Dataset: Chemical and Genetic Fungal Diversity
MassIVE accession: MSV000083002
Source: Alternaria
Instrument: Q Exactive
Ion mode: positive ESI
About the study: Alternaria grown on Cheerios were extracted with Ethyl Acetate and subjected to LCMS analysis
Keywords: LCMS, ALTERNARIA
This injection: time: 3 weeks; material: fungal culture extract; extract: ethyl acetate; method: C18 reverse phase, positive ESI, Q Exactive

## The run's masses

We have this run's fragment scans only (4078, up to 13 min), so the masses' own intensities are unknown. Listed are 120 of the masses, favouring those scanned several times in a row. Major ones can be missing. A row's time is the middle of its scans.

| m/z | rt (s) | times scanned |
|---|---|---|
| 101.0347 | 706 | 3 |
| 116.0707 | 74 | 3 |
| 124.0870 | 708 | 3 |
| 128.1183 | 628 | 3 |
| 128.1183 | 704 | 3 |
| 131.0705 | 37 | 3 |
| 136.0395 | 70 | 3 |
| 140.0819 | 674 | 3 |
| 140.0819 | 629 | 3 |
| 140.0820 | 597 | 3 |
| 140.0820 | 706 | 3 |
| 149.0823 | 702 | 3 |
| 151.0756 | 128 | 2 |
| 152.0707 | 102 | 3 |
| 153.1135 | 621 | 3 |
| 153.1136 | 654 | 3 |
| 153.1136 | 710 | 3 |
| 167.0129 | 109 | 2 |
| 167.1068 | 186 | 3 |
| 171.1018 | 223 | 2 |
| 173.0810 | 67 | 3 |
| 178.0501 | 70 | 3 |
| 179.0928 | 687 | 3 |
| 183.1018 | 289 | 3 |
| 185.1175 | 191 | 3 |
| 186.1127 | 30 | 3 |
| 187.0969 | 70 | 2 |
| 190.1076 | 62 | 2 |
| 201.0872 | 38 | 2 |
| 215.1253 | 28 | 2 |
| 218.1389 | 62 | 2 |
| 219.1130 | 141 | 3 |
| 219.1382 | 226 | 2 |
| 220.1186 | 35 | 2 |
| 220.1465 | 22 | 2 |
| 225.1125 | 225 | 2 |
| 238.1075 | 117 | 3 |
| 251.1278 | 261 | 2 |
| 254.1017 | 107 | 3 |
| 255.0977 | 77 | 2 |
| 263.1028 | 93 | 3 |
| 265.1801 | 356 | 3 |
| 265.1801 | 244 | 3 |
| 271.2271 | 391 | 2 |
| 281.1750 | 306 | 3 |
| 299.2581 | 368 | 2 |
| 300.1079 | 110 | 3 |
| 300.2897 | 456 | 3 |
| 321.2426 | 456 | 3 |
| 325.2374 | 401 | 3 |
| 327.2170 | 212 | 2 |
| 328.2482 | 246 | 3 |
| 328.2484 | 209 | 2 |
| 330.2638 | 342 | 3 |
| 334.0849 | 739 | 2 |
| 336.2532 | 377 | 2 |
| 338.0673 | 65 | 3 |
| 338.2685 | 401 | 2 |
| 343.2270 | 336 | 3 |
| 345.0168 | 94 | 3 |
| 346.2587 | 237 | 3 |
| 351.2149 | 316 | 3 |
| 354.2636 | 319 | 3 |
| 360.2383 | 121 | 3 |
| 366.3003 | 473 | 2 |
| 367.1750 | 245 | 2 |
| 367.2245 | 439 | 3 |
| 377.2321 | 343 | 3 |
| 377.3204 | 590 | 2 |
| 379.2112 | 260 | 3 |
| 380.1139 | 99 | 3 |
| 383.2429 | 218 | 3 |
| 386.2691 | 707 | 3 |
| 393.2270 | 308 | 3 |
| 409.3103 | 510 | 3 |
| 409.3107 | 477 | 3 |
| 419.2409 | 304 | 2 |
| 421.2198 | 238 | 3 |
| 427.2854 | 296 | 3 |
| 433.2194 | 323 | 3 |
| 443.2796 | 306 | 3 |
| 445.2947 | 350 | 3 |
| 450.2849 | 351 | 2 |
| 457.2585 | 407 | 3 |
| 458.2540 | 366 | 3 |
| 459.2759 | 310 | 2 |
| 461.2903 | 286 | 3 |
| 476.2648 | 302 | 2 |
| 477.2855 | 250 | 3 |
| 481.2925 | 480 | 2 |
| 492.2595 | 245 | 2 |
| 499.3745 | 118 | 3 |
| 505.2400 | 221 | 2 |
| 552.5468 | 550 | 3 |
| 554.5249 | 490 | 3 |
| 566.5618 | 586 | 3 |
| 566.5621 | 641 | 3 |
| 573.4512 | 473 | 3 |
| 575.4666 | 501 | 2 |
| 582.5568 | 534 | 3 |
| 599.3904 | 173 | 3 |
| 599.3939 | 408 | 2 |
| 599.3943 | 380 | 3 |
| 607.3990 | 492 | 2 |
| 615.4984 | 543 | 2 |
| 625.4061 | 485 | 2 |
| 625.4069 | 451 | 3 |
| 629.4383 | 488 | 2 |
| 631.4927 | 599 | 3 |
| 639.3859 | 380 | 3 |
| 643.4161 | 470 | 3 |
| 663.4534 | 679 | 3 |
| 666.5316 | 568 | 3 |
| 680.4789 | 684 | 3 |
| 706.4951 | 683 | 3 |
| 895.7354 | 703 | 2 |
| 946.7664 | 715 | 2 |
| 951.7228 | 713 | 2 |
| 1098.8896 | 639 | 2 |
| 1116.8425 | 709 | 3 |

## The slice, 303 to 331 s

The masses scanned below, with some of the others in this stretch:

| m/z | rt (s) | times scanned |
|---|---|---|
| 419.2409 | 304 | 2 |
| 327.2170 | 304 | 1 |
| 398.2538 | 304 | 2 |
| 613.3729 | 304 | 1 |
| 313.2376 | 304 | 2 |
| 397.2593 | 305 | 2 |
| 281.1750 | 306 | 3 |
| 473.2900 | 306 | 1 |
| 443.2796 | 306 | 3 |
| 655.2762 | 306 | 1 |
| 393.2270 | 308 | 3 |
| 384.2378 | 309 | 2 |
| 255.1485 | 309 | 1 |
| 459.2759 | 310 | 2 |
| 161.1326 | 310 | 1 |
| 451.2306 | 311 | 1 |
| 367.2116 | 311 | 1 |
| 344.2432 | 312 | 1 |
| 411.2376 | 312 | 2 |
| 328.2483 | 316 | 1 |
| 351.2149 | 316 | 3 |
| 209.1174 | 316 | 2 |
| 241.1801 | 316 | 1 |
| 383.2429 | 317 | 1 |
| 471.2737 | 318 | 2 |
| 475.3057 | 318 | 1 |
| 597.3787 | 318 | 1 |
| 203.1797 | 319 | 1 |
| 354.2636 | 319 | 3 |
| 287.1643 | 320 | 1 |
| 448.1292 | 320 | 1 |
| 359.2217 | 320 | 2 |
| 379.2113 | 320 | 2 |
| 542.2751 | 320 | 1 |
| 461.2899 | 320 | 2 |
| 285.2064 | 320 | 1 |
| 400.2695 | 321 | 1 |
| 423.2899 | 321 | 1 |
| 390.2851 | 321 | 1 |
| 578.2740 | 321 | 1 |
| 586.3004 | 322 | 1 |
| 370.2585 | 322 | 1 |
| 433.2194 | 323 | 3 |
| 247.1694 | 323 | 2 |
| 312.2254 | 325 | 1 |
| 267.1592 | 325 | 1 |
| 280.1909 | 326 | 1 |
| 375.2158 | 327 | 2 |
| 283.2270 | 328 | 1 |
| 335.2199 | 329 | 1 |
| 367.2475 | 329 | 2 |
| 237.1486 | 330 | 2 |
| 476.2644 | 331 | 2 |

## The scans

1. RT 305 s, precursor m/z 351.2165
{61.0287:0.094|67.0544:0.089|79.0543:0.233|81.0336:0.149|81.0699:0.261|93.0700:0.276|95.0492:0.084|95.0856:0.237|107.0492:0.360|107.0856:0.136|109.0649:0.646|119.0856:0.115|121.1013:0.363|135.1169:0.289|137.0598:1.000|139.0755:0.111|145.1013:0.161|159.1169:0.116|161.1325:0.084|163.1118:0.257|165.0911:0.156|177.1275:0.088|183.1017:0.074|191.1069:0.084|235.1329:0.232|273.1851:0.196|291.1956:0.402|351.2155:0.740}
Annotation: Composition C20H31O5+; not identified further.
Peaks:
  m/z 61.0287 C2H5O2+
  m/z 67.0544 C5H7+
  m/z 79.0543 C6H7+
  m/z 81.0336 C5H5O+
  m/z 81.0699 C6H9+
  m/z 93.0700 C7H9+
  m/z 95.0492 C6H7O+
  m/z 95.0856 C7H11+
  m/z 107.0492 C7H7O+
  m/z 107.0856 C8H11+
  m/z 109.0649 C7H9O+
  m/z 119.0856 C9H11+
  m/z 135.1169 C10H15+
  m/z 137.0598 C8H9O2+
  m/z 139.0755 C8H11O2+
  m/z 145.1013 C11H13+
  m/z 159.1169 C12H15+ (loss of C8H16O5)
  m/z 161.1325 C12H17+ (loss of C8H14O5)
  m/z 163.1118 C11H15O+ (loss of C9H16O4)
  m/z 165.0911 C10H13O2+ (loss of C10H18O3)
  m/z 177.1275 C12H17O+ (loss of C8H14O4)
  m/z 183.1017 C10H15O3+ (loss of C10H16O2)
  m/z 191.1069 C12H15O2+ (loss of C8H16O3)
  m/z 235.1329 C14H19O3+ (loss of C6H12O2)
  m/z 273.1851 C18H25O2+ (loss of C2H6O3)
  m/z 291.1956 C18H27O3+ (loss of C2H4O2)
  m/z 351.2155 C20H31O5+ (precursor)

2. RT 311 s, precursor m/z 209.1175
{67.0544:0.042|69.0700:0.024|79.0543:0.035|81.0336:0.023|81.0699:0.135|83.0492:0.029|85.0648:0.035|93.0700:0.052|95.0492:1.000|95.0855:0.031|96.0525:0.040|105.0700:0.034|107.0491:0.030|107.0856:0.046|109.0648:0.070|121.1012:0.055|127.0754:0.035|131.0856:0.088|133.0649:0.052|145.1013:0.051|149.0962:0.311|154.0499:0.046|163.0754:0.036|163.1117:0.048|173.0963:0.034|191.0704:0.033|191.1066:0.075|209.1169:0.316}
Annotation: Composition C12H17O3+; not identified further.
Peaks:
  m/z 67.0544 C5H7+ (loss of C7H10O3)
  m/z 81.0699 C6H9+ (loss of C6H8O3)
  m/z 93.0700 C7H9+ (loss of C5H8O3)
  m/z 95.0492 C6H7O+ (loss of C6H10O2)
  m/z 107.0856 C8H11+ (loss of C4H6O3)
  m/z 109.0648 C7H9O+ (loss of C5H8O2)
  m/z 131.0856 C10H11+ (loss of C2H6O3)
  m/z 133.0649 C9H9O+ (loss of C3H8O2)
  m/z 145.1013 C11H13+ (loss of CH2O2 + H2O)
  m/z 149.0962 C10H13O+ (loss of C2H4O2)
  m/z 163.1117 C11H15O+ (loss of CH2O2)
  m/z 191.1066 C12H15O2+ (loss of H2O)
  m/z 209.1169 C12H17O3+ (precursor)

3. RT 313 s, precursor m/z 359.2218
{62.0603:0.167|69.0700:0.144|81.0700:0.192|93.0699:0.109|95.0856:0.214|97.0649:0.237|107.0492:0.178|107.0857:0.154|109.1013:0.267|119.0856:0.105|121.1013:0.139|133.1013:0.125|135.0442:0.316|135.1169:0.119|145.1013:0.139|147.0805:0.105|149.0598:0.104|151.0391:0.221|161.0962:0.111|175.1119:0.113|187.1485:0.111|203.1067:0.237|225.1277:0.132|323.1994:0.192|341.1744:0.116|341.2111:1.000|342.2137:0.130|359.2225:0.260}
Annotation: Composition C22H31O4+; not identified further.
Peaks:
  m/z 69.0700 C5H9+
  m/z 81.0700 C6H9+
  m/z 93.0699 C7H9+
  m/z 95.0856 C7H11+
  m/z 97.0649 C6H9O+
  m/z 107.0492 C7H7O+
  m/z 107.0857 C8H11+
  m/z 109.1013 C8H13+
  m/z 119.0856 C9H11+
  m/z 135.0442 C8H7O2+
  m/z 135.1169 C10H15+
  m/z 145.1013 C11H13+
  m/z 147.0805 C10H11O+
  m/z 149.0598 C9H9O2+
  m/z 151.0391 C8H7O3+
  m/z 161.0962 C11H13O+ (loss of C11H18O3)
  m/z 175.1119 C12H15O+ (loss of C10H16O3)
  m/z 187.1485 C14H19+ (loss of C8H12O4)
  m/z 203.1067 C13H15O2+ (loss of C9H16O2)
  m/z 225.1277 C16H17O+ (loss of C6H14O3)
  m/z 341.2111 C22H29O3+ (loss of H2O)
  m/z 359.2225 C22H31O4+ (precursor)

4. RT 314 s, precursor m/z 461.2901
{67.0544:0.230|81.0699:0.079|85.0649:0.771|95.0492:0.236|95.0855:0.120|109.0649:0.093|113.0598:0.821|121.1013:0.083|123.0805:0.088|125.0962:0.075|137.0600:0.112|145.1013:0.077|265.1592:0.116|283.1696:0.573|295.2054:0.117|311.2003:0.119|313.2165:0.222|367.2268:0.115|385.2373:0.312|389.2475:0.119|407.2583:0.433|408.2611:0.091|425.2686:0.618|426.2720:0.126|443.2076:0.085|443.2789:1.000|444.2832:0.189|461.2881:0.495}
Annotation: Composition C27H41O6+; not identified further.
Peaks:
  m/z 67.0544 C5H7+
  m/z 81.0699 C6H9+
  m/z 85.0649 C5H9O+
  m/z 95.0492 C6H7O+
  m/z 95.0855 C7H11+
  m/z 109.0649 C7H9O+
  m/z 113.0598 C6H9O2+
  m/z 123.0805 C8H11O+
  m/z 125.0962 C8H13O+
  m/z 137.0600 C8H9O2+
  m/z 145.1013 C11H13+
  m/z 283.1696 C19H23O2+ (loss of C8H18O4)
  m/z 295.2054 C21H27O+ (loss of C6H14O5)
  m/z 311.2003 C21H27O2+ (loss of C6H14O4)
  m/z 313.2165 C21H29O2+ (loss of C6H12O4)
  m/z 367.2268 C24H31O3+
  m/z 385.2373 C24H33O4+ (loss of C3H8O2)
  m/z 389.2475 C27H33O2+
  m/z 407.2583 C27H35O3+ (loss of 3 H2O)
  m/z 425.2686 C27H37O4+ (loss of 2 H2O)
  m/z 443.2789 C27H39O5+ (loss of H2O)
  m/z 461.2881 C27H41O6+ (precursor)

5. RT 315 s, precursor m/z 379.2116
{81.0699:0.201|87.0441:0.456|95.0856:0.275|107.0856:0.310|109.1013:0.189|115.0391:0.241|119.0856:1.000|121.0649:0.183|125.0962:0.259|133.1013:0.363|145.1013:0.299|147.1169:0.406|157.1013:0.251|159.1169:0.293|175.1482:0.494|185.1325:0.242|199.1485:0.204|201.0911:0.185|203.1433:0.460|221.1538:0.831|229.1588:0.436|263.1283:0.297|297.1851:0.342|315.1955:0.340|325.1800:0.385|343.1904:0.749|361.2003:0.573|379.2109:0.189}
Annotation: Composition C21H31O6+; not identified further.
Candidates for C21H30O6 [M+H]+, with the chance of each:
  Tricycloalterfurene F, CC(=CC1CC2(C)OC3=C(CC2O1)C(=O)C(O)CC3)CCCC(C)C(=O)O, p=0.07
  Tricycloalterfurene E, CC(=CC1CC2(C)OC3=C(CC2O1)C(=O)CCC3O)CCCC(C)C(=O)O, p=0.03
  not listed, p=0.90
Peaks:
  m/z 81.0699 C6H9+
  m/z 87.0441 C4H7O2+
  m/z 95.0856 C7H11+
  m/z 107.0856 C8H11+
  m/z 109.1013 C8H13+
  m/z 115.0391 C5H7O3+
  m/z 119.0856 C9H11+
  m/z 121.0649 C8H9O+
  m/z 125.0962 C8H13O+
  m/z 145.1013 C11H13+
  m/z 147.1169 C11H15+
  m/z 157.1013 C12H13+
  m/z 159.1169 C12H15+
  m/z 175.1482 C13H19+
  m/z 185.1325 C14H17+ (loss of C7H14O6)
  m/z 199.1485 C15H19+ (loss of C6H12O6)
  m/z 201.0911 C13H13O2+ (loss of C8H18O4)
  m/z 203.1433 C14H19O+ (loss of C7H12O5)
  m/z 221.1538 C14H21O2+ (loss of C7H10O4)
  m/z 229.1588 C16H21O+ (loss of C5H10O5)
  m/z 263.1283 C15H19O4+ (loss of C6H12O2)
  m/z 297.1851 C20H25O2+
  m/z 315.1955 C20H27O3+ (loss of CH2O2 + H2O)
  m/z 325.1800 C21H25O3+ (loss of 3 H2O)
  m/z 343.1904 C21H27O4+ (loss of 2 H2O)
  m/z 361.2003 C21H29O5+ (loss of H2O)
  m/z 379.2109 C21H31O6+ (precursor)

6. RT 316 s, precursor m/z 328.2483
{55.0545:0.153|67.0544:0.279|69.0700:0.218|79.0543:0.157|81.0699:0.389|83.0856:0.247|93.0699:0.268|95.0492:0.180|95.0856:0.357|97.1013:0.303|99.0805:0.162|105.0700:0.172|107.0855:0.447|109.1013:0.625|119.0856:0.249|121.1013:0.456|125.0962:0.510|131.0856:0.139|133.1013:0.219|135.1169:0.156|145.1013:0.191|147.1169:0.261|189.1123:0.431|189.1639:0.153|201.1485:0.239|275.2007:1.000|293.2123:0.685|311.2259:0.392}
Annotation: Ion C18H34NO4+, likely [M+NH4]+ of C18H30O4; structure open.
Peaks:
  m/z 55.0545 C4H7+
  m/z 67.0544 C5H7+
  m/z 69.0700 C5H9+
  m/z 79.0543 C6H7+
  m/z 81.0699 C6H9+
  m/z 83.0856 C6H11+
  m/z 93.0699 C7H9+
  m/z 95.0492 C6H7O+
  m/z 95.0856 C7H11+
  m/z 97.1013 C7H13+
  m/z 99.0805 C6H11O+
  m/z 105.0700 C8H9+
  m/z 107.0855 C8H11+
  m/z 109.1013 C8H13+
  m/z 119.0856 C9H11+
  m/z 125.0962 C8H13O+
  m/z 131.0856 C10H11+
  m/z 135.1169 C10H15+ (loss of C8H19NO4)
  m/z 145.1013 C11H13+
  m/z 147.1169 C11H15+
  m/z 189.1123 C9H17O4+ (loss of C9H17N)
  m/z 201.1485 C11H21O3+ (loss of C7H13NO)
  m/z 275.2007 C18H27O2+ (loss of 2 H2O + NH3)
  m/z 293.2123 C18H29O3+ (loss of H2O + NH3)

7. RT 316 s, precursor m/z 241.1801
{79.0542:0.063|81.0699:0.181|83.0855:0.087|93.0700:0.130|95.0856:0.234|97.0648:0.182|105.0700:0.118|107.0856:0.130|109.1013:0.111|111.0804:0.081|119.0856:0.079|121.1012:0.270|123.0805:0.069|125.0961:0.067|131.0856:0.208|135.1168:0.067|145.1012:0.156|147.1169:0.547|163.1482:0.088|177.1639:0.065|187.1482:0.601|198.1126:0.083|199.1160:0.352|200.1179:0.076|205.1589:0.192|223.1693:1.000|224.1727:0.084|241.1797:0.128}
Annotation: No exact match. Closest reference: FA 18:2;O ([M+H]+ 297.2424), shifted by -56.0626 (-C4H8). 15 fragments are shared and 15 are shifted. Likely C14H24O3, observed as [M+H]+. The formula is firmer than the structure.
Peaks:
  m/z 79.0542 C6H7+ (loss of C8H18O3)
  m/z 81.0699 C6H9+ (loss of C8H16O3)
  m/z 83.0855 C6H11+ (loss of C8H14O3)
  m/z 93.0700 C7H9+ (loss of C7H16O3)
  m/z 95.0856 C7H11+ (loss of C7H14O3)
  m/z 97.0648 C6H9O+ (loss of C8H16O2)
  m/z 105.0700 C8H9+
  m/z 107.0856 C8H11+ (loss of C6H14O3)
  m/z 109.1013 C8H13+ (loss of C6H12O3)
  m/z 111.0804 C7H11O+ (loss of C7H14O2)
  m/z 119.0856 C9H11+
  m/z 123.0805 C8H11O+ (loss of C6H14O2)
  m/z 125.0961 C8H13O+ (loss of C6H12O2)
  m/z 131.0856 C10H11+
  m/z 135.1168 C10H15+ (loss of C4H10O3)
  m/z 145.1012 C11H13+
  m/z 147.1169 C11H15+
  m/z 163.1482 C12H19+ (loss of C2H6O3)
  m/z 177.1639 C13H21+ (loss of CH2O2 + H2O)
  m/z 187.1482 C14H19+ (loss of 3 H2O)
  m/z 205.1589 C14H21O+ (loss of 2 H2O)
  m/z 223.1693 C14H23O2+ (loss of H2O)
  m/z 241.1797 C14H25O3+ (precursor)

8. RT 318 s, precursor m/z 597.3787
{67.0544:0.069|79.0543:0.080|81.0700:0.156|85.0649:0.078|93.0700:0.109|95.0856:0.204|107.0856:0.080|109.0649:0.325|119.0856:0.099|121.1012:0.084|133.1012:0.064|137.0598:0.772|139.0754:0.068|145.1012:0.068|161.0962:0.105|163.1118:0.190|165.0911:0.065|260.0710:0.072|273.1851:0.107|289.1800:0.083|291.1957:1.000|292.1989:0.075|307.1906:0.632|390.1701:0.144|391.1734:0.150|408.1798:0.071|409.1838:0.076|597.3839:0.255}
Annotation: Best ion formula, uncertain: C36H53O7+.
Peaks:
  m/z 67.0544 C5H7+
  m/z 79.0543 C6H7+
  m/z 81.0700 C6H9+
  m/z 85.0649 C5H9O+
  m/z 93.0700 C7H9+
  m/z 95.0856 C7H11+
  m/z 107.0856 C8H11+
  m/z 109.0649 C7H9O+
  m/z 119.0856 C9H11+
  m/z 137.0598 C8H9O2+
  m/z 139.0754 C8H11O2+
  m/z 145.1012 C11H13+
  m/z 161.0962 C11H13O+
  m/z 163.1118 C11H15O+
  m/z 165.0911 C10H13O2+
  m/z 273.1851 C18H25O2+
  m/z 289.1800 C18H25O3+
  m/z 291.1957 C18H27O3+
  m/z 307.1906 C18H27O4+
  m/z 597.3839 C36H53O7+ (precursor)

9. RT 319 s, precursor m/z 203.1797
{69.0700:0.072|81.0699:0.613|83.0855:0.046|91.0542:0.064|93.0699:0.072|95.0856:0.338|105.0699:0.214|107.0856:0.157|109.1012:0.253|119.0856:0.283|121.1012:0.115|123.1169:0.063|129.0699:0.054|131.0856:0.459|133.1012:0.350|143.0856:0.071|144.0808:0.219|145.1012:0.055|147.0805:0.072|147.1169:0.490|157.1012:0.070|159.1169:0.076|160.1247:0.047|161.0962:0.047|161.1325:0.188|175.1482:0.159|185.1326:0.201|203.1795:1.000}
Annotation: Composition C15H23+; not identified further.
Peaks:
  m/z 69.0700 C5H9+ (loss of C10H14)
  m/z 81.0699 C6H9+ (loss of C9H14)
  m/z 83.0855 C6H11+ (loss of C9H12)
  m/z 91.0542 C7H7+ (loss of C8H16)
  m/z 93.0699 C7H9+ (loss of C8H14)
  m/z 95.0856 C7H11+ (loss of C8H12)
  m/z 105.0699 C8H9+ (loss of C7H14)
  m/z 107.0856 C8H11+ (loss of C7H12)
  m/z 109.1012 C8H13+ (loss of C7H10)
  m/z 119.0856 C9H11+ (loss of C6H12)
  m/z 123.1169 C9H15+ (loss of C6H8)
  m/z 131.0856 C10H11+ (loss of C5H12)
  m/z 145.1012 C11H13+ (loss of C4H10)
  m/z 147.1169 C11H15+ (loss of C4H8)
  m/z 159.1169 C12H15+ (loss of C3H8)
  m/z 161.1325 C12H17+ (loss of C3H6)
  m/z 175.1482 C13H19+ (loss of C2H4)
  m/z 203.1795 C15H23+ (precursor)

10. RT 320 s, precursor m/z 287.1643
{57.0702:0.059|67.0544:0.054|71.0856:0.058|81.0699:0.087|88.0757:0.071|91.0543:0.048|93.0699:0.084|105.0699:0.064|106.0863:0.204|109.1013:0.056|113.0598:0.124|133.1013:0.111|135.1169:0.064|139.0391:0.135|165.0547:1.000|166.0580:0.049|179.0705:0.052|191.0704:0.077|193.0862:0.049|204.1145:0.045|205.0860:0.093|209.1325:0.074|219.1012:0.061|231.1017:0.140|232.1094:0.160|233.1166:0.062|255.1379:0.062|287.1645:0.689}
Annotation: Composition C18H23O3+; not identified further.
Peaks:
  m/z 57.0702 C4H9+
  m/z 67.0544 C5H7+
  m/z 71.0856 C5H11+
  m/z 81.0699 C6H9+
  m/z 91.0543 C7H7+ (loss of C11H16O3)
  m/z 93.0699 C7H9+ (loss of C11H14O3)
  m/z 105.0699 C8H9+ (loss of C10H14O3)
  m/z 109.1013 C8H13+ (loss of C10H10O3)
  m/z 113.0598 C6H9O2+ (loss of C12H14O)
  m/z 135.1169 C10H15+ (loss of C8H8O3)
  m/z 139.0391 C7H7O3+ (loss of C11H16)
  m/z 165.0547 C9H9O3+ (loss of C9H14)
  m/z 179.0705 C10H11O3+ (loss of C8H12)
  m/z 191.0704 C11H11O3+ (loss of C7H12)
  m/z 193.0862 C11H13O3+ (loss of C7H10)
  m/z 205.0860 C12H13O3+ (loss of C6H10)
  m/z 209.1325 C16H17+ (loss of C2H6O3)
  m/z 219.1012 C13H15O3+ (loss of C5H8)
  m/z 231.1017 C14H15O3+ (loss of C4H8)
  m/z 232.1094 C14H16O3+•
  m/z 233.1166 C14H17O3+ (loss of C4H6)
  m/z 255.1379 C17H19O2+ (loss of CH4O)
  m/z 287.1645 C18H23O3+ (precursor)

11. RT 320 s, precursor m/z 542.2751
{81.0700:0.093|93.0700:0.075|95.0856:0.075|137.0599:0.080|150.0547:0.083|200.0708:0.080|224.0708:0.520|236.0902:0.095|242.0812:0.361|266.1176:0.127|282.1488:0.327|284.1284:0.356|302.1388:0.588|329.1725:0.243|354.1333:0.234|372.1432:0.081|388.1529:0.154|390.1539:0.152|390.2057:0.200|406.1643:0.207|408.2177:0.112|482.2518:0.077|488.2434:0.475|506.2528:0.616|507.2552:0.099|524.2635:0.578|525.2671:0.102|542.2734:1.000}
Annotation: Composition C30H40NO8+; not identified further.
Peaks:
  m/z 81.0700 C6H9+
  m/z 93.0700 C7H9+
  m/z 95.0856 C7H11+
  m/z 137.0599 C8H9O2+
  m/z 150.0547 C8H8NO2+
  m/z 200.0708 C12H10NO2+
  m/z 224.0708 C14H10NO2+
  m/z 242.0812 C14H12NO3+
  m/z 266.1176 C17H16NO2+
  m/z 282.1488 C18H20NO2+
  m/z 284.1284 C17H18NO3+
  m/z 302.1388 C17H20NO4+
  m/z 354.1333 C20H20NO5+ (loss of C10H20O3)
  m/z 372.1432 C20H22NO6+ (loss of C10H18O2)
  m/z 388.1529 C21H24O7+•
  m/z 390.1539 C20H24NO7+ (loss of C10H16O)
  m/z 390.2057 C25H28NO3+ (loss of C5H12O5)
  m/z 408.2177 C25H30NO4+ (loss of C5H10O4)
  m/z 488.2434 C30H34NO5+ (loss of 3 H2O)
  m/z 506.2528 C30H36NO6+ (loss of 2 H2O)
  m/z 524.2635 C30H38NO7+ (loss of H2O)
  m/z 542.2734 C30H40NO8+ (precursor)

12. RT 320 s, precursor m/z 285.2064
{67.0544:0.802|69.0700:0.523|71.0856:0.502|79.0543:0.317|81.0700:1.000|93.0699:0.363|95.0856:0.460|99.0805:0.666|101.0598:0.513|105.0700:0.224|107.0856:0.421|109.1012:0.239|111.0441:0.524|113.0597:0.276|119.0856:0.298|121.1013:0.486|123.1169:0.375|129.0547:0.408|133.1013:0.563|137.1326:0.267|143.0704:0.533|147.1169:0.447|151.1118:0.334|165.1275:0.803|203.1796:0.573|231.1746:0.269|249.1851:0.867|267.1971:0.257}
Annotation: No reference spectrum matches. No formula scored well. Precursor loses 2 H2O to 249.1851, 3 H2O to 231.1746. Fragments with one fitting formula: 165.1275 C11H17O+, 151.1118 C10H15O+, 143.0704 C7H11O3+, 137.1326 C10H17+, 129.0547 C6H9O3+, 123.1169 C9H15+, 113.0597 C6H9O2+, 111.0441 C6H7O2+, 109.1012 C8H13+, 107.0856 C8H11+, 101.0598 C5H9O2+, 99.0805 C6H11O+, 95.0856 C7H11+, 93.0699 C7H9+, 81.0700 C6H9+, 79.0543 C6H7+, 71.0856 C5H11+, 69.0700 C5H9+, 67.0544 C5H7+.

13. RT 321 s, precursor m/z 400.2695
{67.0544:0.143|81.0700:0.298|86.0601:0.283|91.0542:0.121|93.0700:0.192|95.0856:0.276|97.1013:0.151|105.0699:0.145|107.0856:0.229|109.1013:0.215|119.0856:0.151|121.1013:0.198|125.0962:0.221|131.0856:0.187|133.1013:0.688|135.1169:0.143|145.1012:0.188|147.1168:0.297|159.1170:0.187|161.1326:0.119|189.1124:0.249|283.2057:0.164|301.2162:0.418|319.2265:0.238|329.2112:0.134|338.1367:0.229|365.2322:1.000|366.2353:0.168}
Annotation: Composition C21H38NO6+; not identified further.
Peaks:
  m/z 67.0544 C5H7+
  m/z 81.0700 C6H9+
  m/z 91.0542 C7H7+
  m/z 93.0700 C7H9+
  m/z 95.0856 C7H11+
  m/z 97.1013 C7H13+
  m/z 105.0699 C8H9+
  m/z 107.0856 C8H11+
  m/z 109.1013 C8H13+
  m/z 119.0856 C9H11+
  m/z 125.0962 C8H13O+
  m/z 131.0856 C10H11+
  m/z 135.1169 C10H15+
  m/z 145.1012 C11H13+
  m/z 147.1168 C11H15+
  m/z 159.1170 C12H15+
  m/z 161.1326 C12H17+
  m/z 189.1124 C9H17O4+
  m/z 283.2057 C20H27O+
  m/z 301.2162 C20H29O2+
  m/z 319.2265 C20H31O3+
  m/z 329.2112 C21H29O3+
  m/z 365.2322 C21H33O5+ (loss of H2O + NH3)

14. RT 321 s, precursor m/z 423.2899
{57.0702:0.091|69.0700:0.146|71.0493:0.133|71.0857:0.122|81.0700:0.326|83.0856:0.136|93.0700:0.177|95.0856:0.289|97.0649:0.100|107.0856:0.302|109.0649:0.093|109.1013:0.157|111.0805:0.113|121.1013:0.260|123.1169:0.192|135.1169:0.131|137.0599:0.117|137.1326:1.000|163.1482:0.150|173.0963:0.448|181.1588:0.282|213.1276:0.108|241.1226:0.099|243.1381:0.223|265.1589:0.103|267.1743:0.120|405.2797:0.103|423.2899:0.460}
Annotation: Best ion formula, uncertain: C28H39O3+.
Peaks:
  m/z 57.0702 C4H9+
  m/z 69.0700 C5H9+
  m/z 71.0493 C4H7O+
  m/z 71.0857 C5H11+
  m/z 81.0700 C6H9+
  m/z 83.0856 C6H11+
  m/z 93.0700 C7H9+
  m/z 95.0856 C7H11+
  m/z 97.0649 C6H9O+
  m/z 107.0856 C8H11+
  m/z 109.0649 C7H9O+
  m/z 109.1013 C8H13+
  m/z 111.0805 C7H11O+
  m/z 123.1169 C9H15+
  m/z 135.1169 C10H15+
  m/z 137.0599 C8H9O2+
  m/z 137.1326 C10H17+
  m/z 163.1482 C12H19+
  m/z 173.0963 C12H13O+
  m/z 181.1588 C12H21O+
  m/z 213.1276 C15H17O+
  m/z 241.1226 C16H17O2+ (loss of C12H22O)
  m/z 243.1381 C16H19O2+ (loss of C12H20O)
  m/z 265.1589 C19H21O+ (loss of C9H18O2)
  m/z 267.1743 C19H23O+ (loss of C9H16O2)
  m/z 405.2797 C28H37O2+ (loss of H2O)
  m/z 423.2899 C28H39O3+ (precursor)

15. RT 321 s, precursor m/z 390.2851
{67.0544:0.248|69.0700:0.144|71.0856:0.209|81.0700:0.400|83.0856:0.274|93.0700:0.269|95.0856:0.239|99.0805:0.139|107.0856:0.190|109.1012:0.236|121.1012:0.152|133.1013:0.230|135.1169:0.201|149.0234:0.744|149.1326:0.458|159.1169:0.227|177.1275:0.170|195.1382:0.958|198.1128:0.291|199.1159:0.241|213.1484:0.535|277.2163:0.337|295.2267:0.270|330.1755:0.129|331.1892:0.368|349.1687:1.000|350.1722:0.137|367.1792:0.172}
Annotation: Composition C20H40NO6+; not identified further.
Peaks:
  m/z 67.0544 C5H7+
  m/z 69.0700 C5H9+
  m/z 71.0856 C5H11+
  m/z 81.0700 C6H9+
  m/z 83.0856 C6H11+
  m/z 93.0700 C7H9+
  m/z 95.0856 C7H11+
  m/z 99.0805 C6H11O+
  m/z 107.0856 C8H11+
  m/z 109.1012 C8H13+
  m/z 135.1169 C10H15+
  m/z 149.0234 C8H5O3+
  m/z 149.1326 C11H17+
  m/z 159.1169 C12H15+
  m/z 177.1275 C12H17O+
  m/z 195.1382 C12H19O2+
  m/z 198.1128 C10H16NO3+
  m/z 213.1484 C12H21O3+ (loss of C8H19NO3)
  m/z 277.2163 C18H29O2+
  m/z 295.2267 C18H31O3+

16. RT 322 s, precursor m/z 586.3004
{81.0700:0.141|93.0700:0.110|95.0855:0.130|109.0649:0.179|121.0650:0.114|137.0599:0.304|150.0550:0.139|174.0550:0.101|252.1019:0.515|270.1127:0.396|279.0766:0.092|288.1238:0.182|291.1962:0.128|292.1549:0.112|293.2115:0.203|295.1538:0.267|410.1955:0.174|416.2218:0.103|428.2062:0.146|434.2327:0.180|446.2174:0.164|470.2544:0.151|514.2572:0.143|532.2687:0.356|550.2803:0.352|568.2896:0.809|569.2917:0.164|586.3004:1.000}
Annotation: Best ion formula, uncertain: C32H44NO9+.
Peaks:
  m/z 81.0700 C6H9+
  m/z 93.0700 C7H9+
  m/z 95.0855 C7H11+
  m/z 109.0649 C7H9O+
  m/z 121.0650 C8H9O+
  m/z 137.0599 C8H9O2+
  m/z 150.0550 C8H8NO2+
  m/z 174.0550 C10H8NO2+
  m/z 252.1019 C16H14NO2+
  m/z 270.1127 C16H16NO3+
  m/z 288.1238 C16H18NO4+
  m/z 291.1962 C18H27O3+
  m/z 292.1549 C16H22NO4+
  m/z 293.2115 C18H29O3+
  m/z 295.1538 C16H23O5+
  m/z 410.1955 C24H28NO5+ (loss of C8H16O4)
  m/z 428.2062 C24H30NO6+ (loss of C8H14O3)
  m/z 434.2327 C27H32NO4+ (loss of C5H12O5)
  m/z 446.2174 C24H32NO7+ (loss of C8H12O2)
  m/z 470.2544 C27H36NO6+ (loss of C5H8O3)
  m/z 514.2572 C29H38O8+•
  m/z 532.2687 C32H38NO6+ (loss of 3 H2O)
  m/z 550.2803 C32H40NO7+ (loss of 2 H2O)
  m/z 568.2896 C32H42NO8+ (loss of H2O)
  m/z 586.3004 C32H44NO9+ (precursor)

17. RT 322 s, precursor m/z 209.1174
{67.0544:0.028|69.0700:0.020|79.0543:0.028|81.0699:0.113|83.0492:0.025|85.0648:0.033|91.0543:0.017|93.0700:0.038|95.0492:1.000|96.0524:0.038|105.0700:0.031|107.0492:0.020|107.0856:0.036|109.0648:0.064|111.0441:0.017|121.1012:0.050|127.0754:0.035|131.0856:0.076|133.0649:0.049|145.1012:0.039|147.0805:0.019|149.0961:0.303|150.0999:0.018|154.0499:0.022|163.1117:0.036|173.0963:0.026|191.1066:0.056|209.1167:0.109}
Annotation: Composition C12H17O3+; not identified further.
Peaks:
  m/z 81.0699 C6H9+ (loss of C6H8O3)
  m/z 95.0492 C6H7O+ (loss of C6H10O2)
  m/z 109.0648 C7H9O+ (loss of C5H8O2)
  m/z 131.0856 C10H11+ (loss of C2H6O3)
  m/z 133.0649 C9H9O+ (loss of C3H8O2)
  m/z 149.0961 C10H13O+ (loss of C2H4O2)
  m/z 191.1066 C12H15O2+ (loss of H2O)
  m/z 209.1167 C12H17O3+ (precursor)

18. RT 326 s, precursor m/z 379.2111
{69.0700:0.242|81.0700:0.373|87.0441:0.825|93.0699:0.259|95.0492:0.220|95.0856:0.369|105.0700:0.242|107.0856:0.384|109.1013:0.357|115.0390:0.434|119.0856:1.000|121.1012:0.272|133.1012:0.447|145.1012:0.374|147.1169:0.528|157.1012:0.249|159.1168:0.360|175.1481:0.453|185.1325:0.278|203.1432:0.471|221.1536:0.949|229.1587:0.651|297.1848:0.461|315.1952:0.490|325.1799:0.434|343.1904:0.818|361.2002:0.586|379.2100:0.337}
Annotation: Composition C21H31O6+; not identified further.
Peaks:
  m/z 69.0700 C5H9+
  m/z 81.0700 C6H9+
  m/z 87.0441 C4H7O2+
  m/z 93.0699 C7H9+
  m/z 95.0492 C6H7O+
  m/z 95.0856 C7H11+
  m/z 105.0700 C8H9+
  m/z 107.0856 C8H11+
  m/z 109.1013 C8H13+
  m/z 115.0390 C5H7O3+
  m/z 119.0856 C9H11+
  m/z 145.1012 C11H13+
  m/z 147.1169 C11H15+
  m/z 157.1012 C12H13+
  m/z 159.1168 C12H15+
  m/z 175.1481 C13H19+
  m/z 185.1325 C14H17+ (loss of C7H14O6)
  m/z 203.1432 C14H19O+ (loss of C7H12O5)
  m/z 221.1536 C14H21O2+ (loss of C7H10O4)
  m/z 229.1587 C16H21O+ (loss of C5H10O5)
  m/z 297.1848 C20H25O2+
  m/z 315.1952 C20H27O3+ (loss of CH2O2 + H2O)
  m/z 325.1799 C21H25O3+ (loss of 3 H2O)
  m/z 343.1904 C21H27O4+ (loss of 2 H2O)
  m/z 361.2002 C21H29O5+ (loss of H2O)
  m/z 379.2100 C21H31O6+ (precursor)

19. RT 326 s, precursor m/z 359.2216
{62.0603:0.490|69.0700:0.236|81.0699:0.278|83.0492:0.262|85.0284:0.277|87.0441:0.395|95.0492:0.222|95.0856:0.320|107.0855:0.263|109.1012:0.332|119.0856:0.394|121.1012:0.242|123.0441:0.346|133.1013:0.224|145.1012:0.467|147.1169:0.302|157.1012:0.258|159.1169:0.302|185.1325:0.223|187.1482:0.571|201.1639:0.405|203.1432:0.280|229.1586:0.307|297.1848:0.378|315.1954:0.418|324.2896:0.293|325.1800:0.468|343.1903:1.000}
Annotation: Composition C22H31O4+; not identified further. Likely class: Prenol lipids.
Peaks:
  m/z 69.0700 C5H9+
  m/z 81.0699 C6H9+
  m/z 83.0492 C5H7O+
  m/z 85.0284 C4H5O2+
  m/z 87.0441 C4H7O2+
  m/z 95.0492 C6H7O+
  m/z 95.0856 C7H11+
  m/z 107.0855 C8H11+
  m/z 109.1012 C8H13+
  m/z 119.0856 C9H11+
  m/z 123.0441 C7H7O2+
  m/z 145.1012 C11H13+
  m/z 147.1169 C11H15+
  m/z 157.1012 C12H13+
  m/z 159.1169 C12H15+
  m/z 185.1325 C14H17+ (loss of C8H14O4)
  m/z 187.1482 C14H19+ (loss of C8H12O4)
  m/z 201.1639 C15H21+ (loss of C7H10O4)
  m/z 203.1432 C14H19O+ (loss of C8H12O3)
  m/z 229.1586 C16H21O+ (loss of C6H10O3)
  m/z 297.1848 C20H25O2+ (loss of C2H6O2)
  m/z 315.1954 C20H27O3+ (loss of C2H4O)
  m/z 325.1800 C21H25O3+
  m/z 343.1903 C21H27O4+ (loss of CH4)

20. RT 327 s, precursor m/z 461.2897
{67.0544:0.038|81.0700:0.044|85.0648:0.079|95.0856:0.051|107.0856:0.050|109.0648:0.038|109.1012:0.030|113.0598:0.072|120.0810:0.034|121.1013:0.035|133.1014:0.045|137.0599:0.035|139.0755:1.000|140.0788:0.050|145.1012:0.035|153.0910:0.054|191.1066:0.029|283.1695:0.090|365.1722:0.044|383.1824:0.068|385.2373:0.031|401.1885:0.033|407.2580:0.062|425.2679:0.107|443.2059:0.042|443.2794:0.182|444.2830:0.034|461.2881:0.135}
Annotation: Composition C27H41O6+; not identified further.
Peaks:
  m/z 81.0700 C6H9+
  m/z 85.0648 C5H9O+
  m/z 95.0856 C7H11+
  m/z 107.0856 C8H11+
  m/z 113.0598 C6H9O2+
  m/z 139.0755 C8H11O2+
  m/z 153.0910 C9H13O2+
  m/z 283.1695 C19H23O2+ (loss of C8H18O4)
  m/z 407.2580 C27H35O3+ (loss of 3 H2O)
  m/z 425.2679 C27H37O4+ (loss of 2 H2O)
  m/z 443.2794 C27H39O5+ (loss of H2O)
  m/z 461.2881 C27H41O6+ (precursor)

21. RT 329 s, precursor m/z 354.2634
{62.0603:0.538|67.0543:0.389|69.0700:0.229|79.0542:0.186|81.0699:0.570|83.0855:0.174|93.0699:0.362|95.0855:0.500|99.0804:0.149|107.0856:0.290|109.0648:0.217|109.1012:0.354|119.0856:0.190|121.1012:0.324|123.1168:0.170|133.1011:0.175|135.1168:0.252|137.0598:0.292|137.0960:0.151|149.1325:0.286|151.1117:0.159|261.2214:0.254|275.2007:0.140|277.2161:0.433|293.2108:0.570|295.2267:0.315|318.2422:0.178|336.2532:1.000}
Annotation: Ion C20H36NO4+, likely [M+H]+ of C20H35NO4; structure open.
Peaks:
  m/z 62.0603 C2H8NO+
  m/z 67.0543 C5H7+
  m/z 69.0700 C5H9+
  m/z 79.0542 C6H7+
  m/z 81.0699 C6H9+
  m/z 83.0855 C6H11+
  m/z 93.0699 C7H9+
  m/z 95.0855 C7H11+
  m/z 99.0804 C6H11O+
  m/z 107.0856 C8H11+
  m/z 109.0648 C7H9O+
  m/z 109.1012 C8H13+
  m/z 119.0856 C9H11+
  m/z 123.1168 C9H15+
  m/z 135.1168 C10H15+
  m/z 137.0598 C8H9O2+
  m/z 137.0960 C9H13O+
  m/z 149.1325 C11H17+
  m/z 151.1117 C10H15O+
  m/z 261.2214 C18H29O+ (loss of C2H7NO3)
  m/z 275.2007 C18H27O2+
  m/z 277.2161 C18H29O2+ (loss of C2H7NO2)
  m/z 293.2108 C18H29O3+ (loss of C2H7NO)
  m/z 295.2267 C18H31O3+ (loss of C2H5NO)
  m/z 318.2422 C20H32NO2+ (loss of 2 H2O)
  m/z 336.2532 C20H34NO3+ (loss of H2O)

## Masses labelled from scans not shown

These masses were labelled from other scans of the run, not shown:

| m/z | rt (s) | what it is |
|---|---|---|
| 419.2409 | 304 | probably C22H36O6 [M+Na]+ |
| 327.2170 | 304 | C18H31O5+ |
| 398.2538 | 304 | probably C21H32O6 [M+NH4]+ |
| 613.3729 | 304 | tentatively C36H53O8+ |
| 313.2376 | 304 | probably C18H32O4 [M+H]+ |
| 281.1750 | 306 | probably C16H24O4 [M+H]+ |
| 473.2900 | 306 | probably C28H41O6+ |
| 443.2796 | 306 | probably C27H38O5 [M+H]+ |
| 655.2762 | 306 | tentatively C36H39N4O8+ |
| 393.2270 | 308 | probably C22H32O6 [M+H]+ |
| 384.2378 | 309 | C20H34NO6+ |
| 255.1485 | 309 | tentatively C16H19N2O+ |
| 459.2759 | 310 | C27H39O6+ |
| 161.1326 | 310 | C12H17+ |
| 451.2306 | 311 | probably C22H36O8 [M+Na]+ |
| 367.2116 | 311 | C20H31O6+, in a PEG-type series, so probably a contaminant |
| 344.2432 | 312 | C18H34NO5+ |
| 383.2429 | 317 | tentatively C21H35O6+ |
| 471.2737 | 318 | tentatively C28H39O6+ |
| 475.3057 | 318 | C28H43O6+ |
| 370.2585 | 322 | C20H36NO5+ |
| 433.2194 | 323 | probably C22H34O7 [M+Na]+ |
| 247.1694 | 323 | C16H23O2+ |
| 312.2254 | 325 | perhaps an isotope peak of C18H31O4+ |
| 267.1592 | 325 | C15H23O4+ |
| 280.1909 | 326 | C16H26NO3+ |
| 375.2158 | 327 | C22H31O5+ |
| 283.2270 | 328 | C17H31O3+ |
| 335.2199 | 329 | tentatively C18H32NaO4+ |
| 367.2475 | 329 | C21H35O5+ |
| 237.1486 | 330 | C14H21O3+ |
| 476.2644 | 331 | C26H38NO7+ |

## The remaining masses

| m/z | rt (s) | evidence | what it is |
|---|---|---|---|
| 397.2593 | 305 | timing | probably [M+H]+ of the molecule that gives 419.2409 (C22H36O6) |
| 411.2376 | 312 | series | probably an ethoxylated polymer, one of a series with steps of C2H4O |
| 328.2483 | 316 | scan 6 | probably C18H30O4 [M+NH4]+ |
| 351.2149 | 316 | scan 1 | C20H31O5+ |
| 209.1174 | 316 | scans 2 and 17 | C12H17O3+ |
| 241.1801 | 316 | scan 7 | probably C14H24O3 [M+H]+ |
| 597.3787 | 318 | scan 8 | tentatively C36H53O7+ |
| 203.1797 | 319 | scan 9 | C15H23+ |
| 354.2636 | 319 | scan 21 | probably C20H35NO4 [M+H]+ |
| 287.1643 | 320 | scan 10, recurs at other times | C18H23O3+ (perhaps background, or a peak's tail) |
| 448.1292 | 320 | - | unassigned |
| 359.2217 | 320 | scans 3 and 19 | C22H31O4+ |
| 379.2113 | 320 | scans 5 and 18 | C21H31O6+ |
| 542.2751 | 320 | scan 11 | C30H40NO8+ |
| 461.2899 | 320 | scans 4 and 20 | C27H41O6+ |
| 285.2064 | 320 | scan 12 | unassigned |
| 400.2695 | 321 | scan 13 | C21H38NO6+ |
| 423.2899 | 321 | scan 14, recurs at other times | tentatively C28H39O3+ (perhaps background, or a peak's tail) |
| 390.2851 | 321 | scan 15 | C20H40NO6+ |
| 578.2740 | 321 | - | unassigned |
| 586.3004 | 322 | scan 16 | tentatively C32H44NO9+ |

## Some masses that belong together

- At 304 s, 2 masses probably come from one molecule, C22H36O6: 419.2409 [M+Na]+ and 397.2593 [M+H]+.